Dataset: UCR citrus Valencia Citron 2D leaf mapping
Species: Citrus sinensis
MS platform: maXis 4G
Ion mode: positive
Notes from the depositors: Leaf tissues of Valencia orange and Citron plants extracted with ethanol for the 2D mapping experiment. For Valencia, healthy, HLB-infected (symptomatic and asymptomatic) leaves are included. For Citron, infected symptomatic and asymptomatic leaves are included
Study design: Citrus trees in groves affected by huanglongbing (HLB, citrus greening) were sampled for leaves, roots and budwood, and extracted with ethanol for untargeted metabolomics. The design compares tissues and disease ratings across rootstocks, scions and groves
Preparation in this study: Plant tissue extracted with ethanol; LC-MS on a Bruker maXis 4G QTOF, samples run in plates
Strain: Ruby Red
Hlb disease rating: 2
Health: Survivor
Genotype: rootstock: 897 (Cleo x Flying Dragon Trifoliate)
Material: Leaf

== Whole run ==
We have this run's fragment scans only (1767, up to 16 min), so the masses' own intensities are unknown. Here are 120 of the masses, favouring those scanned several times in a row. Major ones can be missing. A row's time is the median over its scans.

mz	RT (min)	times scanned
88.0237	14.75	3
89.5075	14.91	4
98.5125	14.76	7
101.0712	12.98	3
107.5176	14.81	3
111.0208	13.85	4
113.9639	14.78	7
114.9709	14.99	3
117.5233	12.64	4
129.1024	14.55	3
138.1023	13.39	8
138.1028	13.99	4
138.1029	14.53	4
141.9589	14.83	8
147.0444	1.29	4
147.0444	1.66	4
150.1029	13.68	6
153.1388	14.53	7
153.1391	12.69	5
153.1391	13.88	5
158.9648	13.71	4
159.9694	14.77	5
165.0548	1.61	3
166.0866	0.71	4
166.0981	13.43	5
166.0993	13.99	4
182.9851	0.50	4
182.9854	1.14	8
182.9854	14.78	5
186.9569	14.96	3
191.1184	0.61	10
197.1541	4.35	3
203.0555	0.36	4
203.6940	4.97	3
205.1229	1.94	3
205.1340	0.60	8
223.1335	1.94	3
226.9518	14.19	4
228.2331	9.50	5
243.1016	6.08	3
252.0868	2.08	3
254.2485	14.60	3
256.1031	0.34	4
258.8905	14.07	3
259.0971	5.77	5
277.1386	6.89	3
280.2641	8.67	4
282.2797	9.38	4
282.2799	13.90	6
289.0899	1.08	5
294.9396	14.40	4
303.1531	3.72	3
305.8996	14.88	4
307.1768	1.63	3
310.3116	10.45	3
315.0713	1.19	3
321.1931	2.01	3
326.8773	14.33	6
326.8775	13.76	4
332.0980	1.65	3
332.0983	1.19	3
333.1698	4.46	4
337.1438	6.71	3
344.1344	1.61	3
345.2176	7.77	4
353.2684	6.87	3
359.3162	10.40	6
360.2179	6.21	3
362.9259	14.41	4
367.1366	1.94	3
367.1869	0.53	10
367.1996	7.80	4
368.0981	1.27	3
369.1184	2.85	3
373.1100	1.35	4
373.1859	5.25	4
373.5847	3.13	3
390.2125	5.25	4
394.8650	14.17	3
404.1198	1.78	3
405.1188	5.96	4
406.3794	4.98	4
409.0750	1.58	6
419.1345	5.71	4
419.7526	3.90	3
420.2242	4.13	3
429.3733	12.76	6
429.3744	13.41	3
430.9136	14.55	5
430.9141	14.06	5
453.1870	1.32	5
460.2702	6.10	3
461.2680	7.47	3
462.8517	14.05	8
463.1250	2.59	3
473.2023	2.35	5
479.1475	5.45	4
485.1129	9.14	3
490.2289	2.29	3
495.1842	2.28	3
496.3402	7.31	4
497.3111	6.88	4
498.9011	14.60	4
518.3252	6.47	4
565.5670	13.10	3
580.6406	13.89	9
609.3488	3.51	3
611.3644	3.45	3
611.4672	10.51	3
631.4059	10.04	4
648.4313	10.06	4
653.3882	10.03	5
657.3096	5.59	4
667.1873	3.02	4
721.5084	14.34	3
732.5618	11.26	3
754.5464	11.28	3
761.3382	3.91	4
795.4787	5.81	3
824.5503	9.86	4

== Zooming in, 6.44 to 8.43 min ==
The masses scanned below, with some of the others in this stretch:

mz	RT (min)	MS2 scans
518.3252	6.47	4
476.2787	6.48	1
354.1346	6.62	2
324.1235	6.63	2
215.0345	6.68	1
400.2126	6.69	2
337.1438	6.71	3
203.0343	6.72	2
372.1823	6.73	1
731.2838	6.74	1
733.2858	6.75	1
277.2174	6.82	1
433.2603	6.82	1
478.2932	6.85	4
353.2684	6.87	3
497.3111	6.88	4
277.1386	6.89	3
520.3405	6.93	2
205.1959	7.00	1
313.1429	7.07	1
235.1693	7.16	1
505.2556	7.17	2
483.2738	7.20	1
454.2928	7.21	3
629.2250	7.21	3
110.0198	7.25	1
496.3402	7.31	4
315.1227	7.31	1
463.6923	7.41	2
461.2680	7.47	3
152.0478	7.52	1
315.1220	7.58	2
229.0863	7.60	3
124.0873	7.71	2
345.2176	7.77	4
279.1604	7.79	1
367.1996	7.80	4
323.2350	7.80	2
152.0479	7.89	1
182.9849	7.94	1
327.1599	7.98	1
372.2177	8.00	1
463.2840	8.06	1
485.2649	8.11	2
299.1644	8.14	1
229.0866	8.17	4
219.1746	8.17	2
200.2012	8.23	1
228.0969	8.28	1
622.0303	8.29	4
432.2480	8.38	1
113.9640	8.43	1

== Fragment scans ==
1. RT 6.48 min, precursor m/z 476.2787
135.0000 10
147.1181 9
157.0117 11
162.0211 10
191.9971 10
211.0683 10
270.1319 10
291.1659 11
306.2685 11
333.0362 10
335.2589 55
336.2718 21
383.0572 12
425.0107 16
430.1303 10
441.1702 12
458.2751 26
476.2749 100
Fragments are those of a lysophosphatidylethanolamine. Mass fits LPE 18:3, C23H42NO7P, as [M+H]+.
Assigned peaks:
191.9971 C9H5O3P+•
335.2589 C21H35O3+
476.2749 precursor

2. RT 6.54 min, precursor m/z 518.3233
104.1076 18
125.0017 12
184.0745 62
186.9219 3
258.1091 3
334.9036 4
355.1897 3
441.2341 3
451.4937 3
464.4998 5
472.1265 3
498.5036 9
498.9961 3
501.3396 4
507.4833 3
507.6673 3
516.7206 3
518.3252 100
Level 3: LPC 18:3 | C26H48NO7P | [M+H]+.
Assigned peaks:
104.1076 C5H14NO+
184.0745 C5H15NO4P+
355.1897 C15H32O7P+
518.3252 precursor

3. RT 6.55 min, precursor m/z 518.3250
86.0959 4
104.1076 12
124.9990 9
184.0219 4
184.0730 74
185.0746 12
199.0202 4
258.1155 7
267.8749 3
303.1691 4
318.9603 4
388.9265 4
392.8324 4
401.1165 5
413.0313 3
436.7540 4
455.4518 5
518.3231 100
LPC 18:3, C26H48NO7P, [M+H]+; lysophosphatidylcholine by its class-specific fragments.
Assigned peaks:
86.0959 C5H12N+
104.1076 C5H14NO+
184.0730 C5H15NO4P+
518.3231 precursor

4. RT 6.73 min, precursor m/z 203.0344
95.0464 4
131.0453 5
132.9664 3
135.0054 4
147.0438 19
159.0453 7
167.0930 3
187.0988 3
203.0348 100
Likely formula C11H6O4 ([M+H]+, ion C11H7O4+). Estimated probability 0.99. Likely class: Coumarins and derivatives.
Chance of each structure for C11H6O4 [M+H]+:
Xanthotoxol, O=c1ccc2cc3ccoc3c(O)c2o1, p=0.26
Bergaptol, O=c1ccc2c(O)c3ccoc3cc2o1, p=0.14
Heratomol, O=c1ccc2cc(O)c3occc3c2o1, p=0.06
Isobergaptol, O=c1ccc2c(O)cc3occc3c2o1, p=0.04
something else, p=0.50
Assigned peaks:
147.0438 C9H7O2+ (C2O2 lost)
159.0453 C10H7O2+ (CO2 lost)
203.0348 precursor

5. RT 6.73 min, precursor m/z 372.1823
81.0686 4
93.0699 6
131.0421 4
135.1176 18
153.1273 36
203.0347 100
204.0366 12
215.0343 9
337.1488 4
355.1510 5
Likely formula C21H22O5 ([M+NH4]+, ion C21H26NO5+). Estimated probability 0.96. Likely class: Coumarins and derivatives.
Chance of each structure for C21H22O5 [M+NH4]+:
Epoxybergamottin, CC(=CCOc1c2ccoc2cc2oc(=O)ccc12)CCC1OC1(C)C, p=0.17
something else, p=0.83
Assigned peaks:
93.0699 C7H9+
135.1176 C10H15+
153.1273 C10H17O+
203.0347 C11H7O4+
215.0343 C12H7O4+

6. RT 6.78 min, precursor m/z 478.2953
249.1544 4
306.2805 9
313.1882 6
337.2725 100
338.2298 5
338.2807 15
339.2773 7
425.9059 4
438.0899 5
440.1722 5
Lipid: LPE 18:2 (C23H44NO7P, [M+H]+).
Assigned peaks:
306.2805 C20H36NO+

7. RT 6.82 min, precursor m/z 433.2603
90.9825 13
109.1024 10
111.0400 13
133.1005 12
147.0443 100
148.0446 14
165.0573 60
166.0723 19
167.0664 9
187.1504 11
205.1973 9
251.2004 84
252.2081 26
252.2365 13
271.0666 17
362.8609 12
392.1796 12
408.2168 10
Not annotated.

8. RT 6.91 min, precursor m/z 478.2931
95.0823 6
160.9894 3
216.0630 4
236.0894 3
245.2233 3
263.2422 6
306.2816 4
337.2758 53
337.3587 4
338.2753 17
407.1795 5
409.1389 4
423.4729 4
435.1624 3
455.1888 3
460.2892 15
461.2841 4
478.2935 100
LPE 18:2, C23H44NO7P, [M+H]+; lysophosphatidylethanolamine by its class-specific fragments.
Assigned peaks:
216.0630 C5H15NO6P+
478.2935 precursor

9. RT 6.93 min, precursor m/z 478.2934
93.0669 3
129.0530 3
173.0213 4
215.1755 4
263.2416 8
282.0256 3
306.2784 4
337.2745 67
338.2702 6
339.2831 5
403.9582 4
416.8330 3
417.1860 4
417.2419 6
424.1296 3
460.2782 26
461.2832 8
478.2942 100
lysophosphatidylethanolamine; LPE 18:2; C23H44NO7P; [M+H]+.
Assigned peaks:
173.0213 C3H10O6P+
337.2745 C21H37O3+
338.2702 C20H36NO3+
417.2419 C21H38O6P+ (C2H7NO lost)
478.2942 precursor

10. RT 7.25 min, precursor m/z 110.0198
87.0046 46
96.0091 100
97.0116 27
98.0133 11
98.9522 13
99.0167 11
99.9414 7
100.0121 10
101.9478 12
Likely inorganic or metal-containing ion. A better scan would help confirm this. Estimated probability 0.80.

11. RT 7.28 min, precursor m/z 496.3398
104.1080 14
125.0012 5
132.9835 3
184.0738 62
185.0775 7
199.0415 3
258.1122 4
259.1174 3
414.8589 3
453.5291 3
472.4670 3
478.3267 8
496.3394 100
Lipid: LPC 16:0 (C24H50NO7P, [M+H]+). The spectrum gives chain length, not branching or attachment site.
Assigned peaks:
104.1080 C5H14NO+
184.0738 C5H15NO4P+
496.3394 precursor

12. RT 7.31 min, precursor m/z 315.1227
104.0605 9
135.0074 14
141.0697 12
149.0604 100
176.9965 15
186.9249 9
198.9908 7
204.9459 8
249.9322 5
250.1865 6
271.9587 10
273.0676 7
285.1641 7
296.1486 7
Ion formula probably C18H19O5+. Estimated probability 0.69.
Chance of each structure for C18H18O5 [M+H]+:
Diethylene glycol dibenzoate, O=C(OCCOCCOC(=O)c1ccccc1)c1ccccc1, p=0.11
something else, p=0.89
Assigned peaks:
141.0697 C11H9+
149.0604 C9H9O2+

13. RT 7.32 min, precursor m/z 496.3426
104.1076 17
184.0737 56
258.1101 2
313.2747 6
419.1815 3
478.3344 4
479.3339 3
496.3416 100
Composition C24H51NO7P+; not identified further. A better scan would help confirm this. Estimated probability 0.94.
Assigned peaks:
104.1076 C5H14NO+
184.0737 C5H15NO4P+
258.1101 C8H21NO6P+
313.2747 C19H37O3+
496.3416 precursor

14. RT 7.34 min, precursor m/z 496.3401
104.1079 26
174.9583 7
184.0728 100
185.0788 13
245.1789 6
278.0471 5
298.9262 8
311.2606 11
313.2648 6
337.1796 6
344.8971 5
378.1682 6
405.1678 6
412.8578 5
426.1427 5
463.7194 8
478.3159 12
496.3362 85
Fragments are those of a lysophosphatidylcholine. Mass fits LPC 16:0, C24H50NO7P, as [M+H]+.
Assigned peaks:
104.1079 C5H14NO+
184.0728 C5H15NO4P+
311.2606 C22H33N+•
496.3362 precursor

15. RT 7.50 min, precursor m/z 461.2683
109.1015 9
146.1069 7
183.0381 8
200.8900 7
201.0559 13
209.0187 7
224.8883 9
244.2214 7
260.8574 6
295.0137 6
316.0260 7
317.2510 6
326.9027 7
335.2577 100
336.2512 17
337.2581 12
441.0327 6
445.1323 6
Ion formula probably C23H42O7P+. A better scan would help confirm this. Estimated probability 0.78.
Chance of each structure for C23H41O7P [M+H]+:
CCC=CCC=CCC=CCCCCCCCC(=O)OCC(O)COP(=O)(O)OCC, p=0.28
CCCCCC=CCC=CCC=CCCCCC(=O)OCC(O)COP(=O)(O)OCC, p=0.18
something else, p=0.54
Assigned peaks:
109.1015 C8H13+
201.0559 C12H9O3+
335.2577 C21H35O3+

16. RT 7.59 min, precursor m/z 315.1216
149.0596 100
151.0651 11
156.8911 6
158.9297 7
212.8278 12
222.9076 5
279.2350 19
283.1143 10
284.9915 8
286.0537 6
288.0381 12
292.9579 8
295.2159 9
Ion formula probably C18H19O5+. A better scan would help confirm this. Estimated probability 0.81.
Assigned peaks:
149.0596 C9H9O2+

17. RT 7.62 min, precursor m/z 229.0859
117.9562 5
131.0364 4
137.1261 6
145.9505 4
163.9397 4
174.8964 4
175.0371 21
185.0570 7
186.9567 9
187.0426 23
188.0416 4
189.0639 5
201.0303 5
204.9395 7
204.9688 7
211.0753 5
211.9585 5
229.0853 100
Composition C14H13O3+; not identified further. A better scan would help confirm this.

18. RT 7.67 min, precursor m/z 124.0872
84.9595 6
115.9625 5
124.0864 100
Ion formula probably C6H10N3+.

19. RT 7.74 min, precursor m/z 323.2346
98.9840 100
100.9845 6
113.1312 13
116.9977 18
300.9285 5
Likely formula C16H35O4P ([M+H]+, ion C16H36O4P+). Estimated probability 0.92. Likely class: Organic phosphoric acids and derivatives. A better scan would help confirm this.
Chance of each structure for C16H35O4P [M+H]+:
Bis(2-ethylhexyl) phosphate, CCCCC(CC)COP(=O)(O)OCC(CC)CCCC, p=0.27
something else, p=0.73
Assigned peaks:
98.9840 H4O4P+

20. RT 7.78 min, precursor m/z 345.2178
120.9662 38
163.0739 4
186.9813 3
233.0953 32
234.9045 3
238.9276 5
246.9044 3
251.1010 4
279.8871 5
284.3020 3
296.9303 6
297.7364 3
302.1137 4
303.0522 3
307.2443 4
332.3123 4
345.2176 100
Elutes with scan 19, and together they fit one molecule, C16H35O4P, as [M+H]+ there and [M+Na]+ here. The ion is then C16H35NaO4P+.

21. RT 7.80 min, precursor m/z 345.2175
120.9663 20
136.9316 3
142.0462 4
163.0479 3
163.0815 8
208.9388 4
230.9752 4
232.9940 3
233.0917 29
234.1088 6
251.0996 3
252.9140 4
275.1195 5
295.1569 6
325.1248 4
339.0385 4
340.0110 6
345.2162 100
Comes out with scan 19, and together they fit one molecule, C16H35O4P, as [M+H]+ there and [M+Na]+ here. [M+Na]+ of C16H35O4P, probably Bis(2-ethylhexyl) phosphate, CCCCC(CC)COP(=O)(O)OCC(CC)CCCC.

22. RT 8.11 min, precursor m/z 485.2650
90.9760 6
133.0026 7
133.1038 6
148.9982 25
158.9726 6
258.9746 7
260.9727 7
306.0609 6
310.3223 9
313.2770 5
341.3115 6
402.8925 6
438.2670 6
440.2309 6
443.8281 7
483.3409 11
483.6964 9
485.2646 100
Ion formula probably C23H43NaO7P+. A better scan would help confirm this.

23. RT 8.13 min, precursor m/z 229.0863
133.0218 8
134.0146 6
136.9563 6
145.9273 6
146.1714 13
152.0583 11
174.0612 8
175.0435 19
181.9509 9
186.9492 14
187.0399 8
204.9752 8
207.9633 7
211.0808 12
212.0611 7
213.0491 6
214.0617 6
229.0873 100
Likely formula C14H12O3 ([M+H]+, ion C14H13O3+).

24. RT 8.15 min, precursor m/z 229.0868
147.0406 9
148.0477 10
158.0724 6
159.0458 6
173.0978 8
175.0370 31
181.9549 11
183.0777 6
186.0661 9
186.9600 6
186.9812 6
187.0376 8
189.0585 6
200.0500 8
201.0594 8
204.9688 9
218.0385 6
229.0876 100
Composition C14H13O3+; not identified further. A better scan would help confirm this.

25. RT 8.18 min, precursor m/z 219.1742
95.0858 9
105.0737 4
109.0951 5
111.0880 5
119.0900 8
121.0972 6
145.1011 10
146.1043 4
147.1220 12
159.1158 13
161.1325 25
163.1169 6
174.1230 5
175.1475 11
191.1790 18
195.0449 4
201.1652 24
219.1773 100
Precursor loses CO to 191.1790. By mass alone: 161.1325 C12H17+, 145.1011 C11H13+, 95.0858 C7H11+.

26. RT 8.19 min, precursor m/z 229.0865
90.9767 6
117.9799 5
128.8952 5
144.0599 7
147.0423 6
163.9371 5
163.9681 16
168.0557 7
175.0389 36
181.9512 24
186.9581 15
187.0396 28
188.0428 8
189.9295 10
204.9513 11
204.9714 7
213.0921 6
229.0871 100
Composition C14H13O3+; not identified further.

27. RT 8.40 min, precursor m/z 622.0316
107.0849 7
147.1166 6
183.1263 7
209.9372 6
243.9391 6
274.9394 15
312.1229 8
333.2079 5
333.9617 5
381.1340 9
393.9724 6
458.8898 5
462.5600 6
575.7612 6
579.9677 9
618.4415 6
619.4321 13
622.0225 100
By mass alone: 147.1166 C11H15+.

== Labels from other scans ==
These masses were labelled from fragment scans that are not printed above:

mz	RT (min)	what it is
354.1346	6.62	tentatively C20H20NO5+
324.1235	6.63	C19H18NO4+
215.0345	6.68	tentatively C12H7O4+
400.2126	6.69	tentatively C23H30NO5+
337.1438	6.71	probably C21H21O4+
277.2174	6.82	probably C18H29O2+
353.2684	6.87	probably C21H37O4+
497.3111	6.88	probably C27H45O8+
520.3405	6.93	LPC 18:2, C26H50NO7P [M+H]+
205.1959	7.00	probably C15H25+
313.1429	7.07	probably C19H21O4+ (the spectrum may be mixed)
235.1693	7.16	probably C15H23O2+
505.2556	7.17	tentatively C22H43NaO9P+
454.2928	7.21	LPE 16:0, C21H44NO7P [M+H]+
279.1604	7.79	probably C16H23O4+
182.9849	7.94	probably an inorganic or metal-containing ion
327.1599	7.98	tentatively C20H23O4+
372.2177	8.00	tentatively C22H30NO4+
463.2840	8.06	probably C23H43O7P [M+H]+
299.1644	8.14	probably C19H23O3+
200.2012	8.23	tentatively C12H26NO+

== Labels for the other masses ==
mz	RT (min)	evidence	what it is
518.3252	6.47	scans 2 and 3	LPC 18:3, C26H48NO7P [M+H]+
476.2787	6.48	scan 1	LPE 18:3, C23H42NO7P [M+H]+
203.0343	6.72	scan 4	probably C11H6O4 [M+H]+
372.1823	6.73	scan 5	probably C21H22O5 [M+NH4]+
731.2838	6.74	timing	probably [2M+Na]+ of the molecule that gives 372.1823 (C21H22O5)
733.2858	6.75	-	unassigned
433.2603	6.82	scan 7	unassigned
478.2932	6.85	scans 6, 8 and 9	LPE 18:2, C23H44NO7P [M+H]+
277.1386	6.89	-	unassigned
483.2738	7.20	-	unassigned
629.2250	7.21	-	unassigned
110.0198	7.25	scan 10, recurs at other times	probably an inorganic or metal-containing ion (perhaps background, or a peak's tail)
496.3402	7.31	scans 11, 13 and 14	LPC 16:0, C24H50NO7P [M+H]+
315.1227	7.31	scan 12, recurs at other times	tentatively C18H19O5+ (perhaps background, or a peak's tail)
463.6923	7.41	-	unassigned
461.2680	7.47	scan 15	tentatively C23H42O7P+
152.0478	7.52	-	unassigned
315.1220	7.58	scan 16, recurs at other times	tentatively C18H19O5+ (perhaps background, or a peak's tail)
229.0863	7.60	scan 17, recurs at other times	probably C14H13O3+ (perhaps background, or a peak's tail)
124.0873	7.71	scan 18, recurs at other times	tentatively C6H10N3+ (perhaps background, or a peak's tail)
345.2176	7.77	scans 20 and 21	likely Bis(2-ethylhexyl) phosphate, C16H35O4P [M+Na]+, usually a lab contaminant
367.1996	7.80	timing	probably [M+2Na-H]+ of the molecule that gives 345.2176 (likely Bis(2-ethylhexyl) phosphate), usually a lab contaminant
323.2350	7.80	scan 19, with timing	probably [M+H]+ of the molecule that gives 345.2176 (likely Bis(2-ethylhexyl) phosphate), usually a lab contaminant
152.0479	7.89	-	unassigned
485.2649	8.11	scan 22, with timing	probably [M+Na]+ of the molecule that gives 463.2840 (C23H43O7P)
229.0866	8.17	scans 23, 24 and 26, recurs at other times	probably C14H12O3 [M+H]+ (perhaps background, or a peak's tail)
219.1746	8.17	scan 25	unassigned
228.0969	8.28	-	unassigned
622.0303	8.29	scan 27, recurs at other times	unassigned (perhaps background, or a peak's tail)
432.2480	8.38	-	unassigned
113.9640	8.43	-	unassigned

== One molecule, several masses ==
- At 6.73 min, 2 masses probably come from one molecule, C21H22O5: 372.1823 [M+NH4]+ and 731.2838 [2M+Na]+.
- At 7.77 min, 3 masses probably come from one molecule, likely Bis(2-ethylhexyl) phosphate (C16H35O4P), usually a lab contaminant: 345.2176 [M+Na]+, 323.2350 [M+H]+ and 367.1996 [M+2Na-H]+.
- At 8.06 min, 2 masses probably come from one molecule, C23H43O7P: 463.2840 [M+H]+ and 485.2649 [M+Na]+.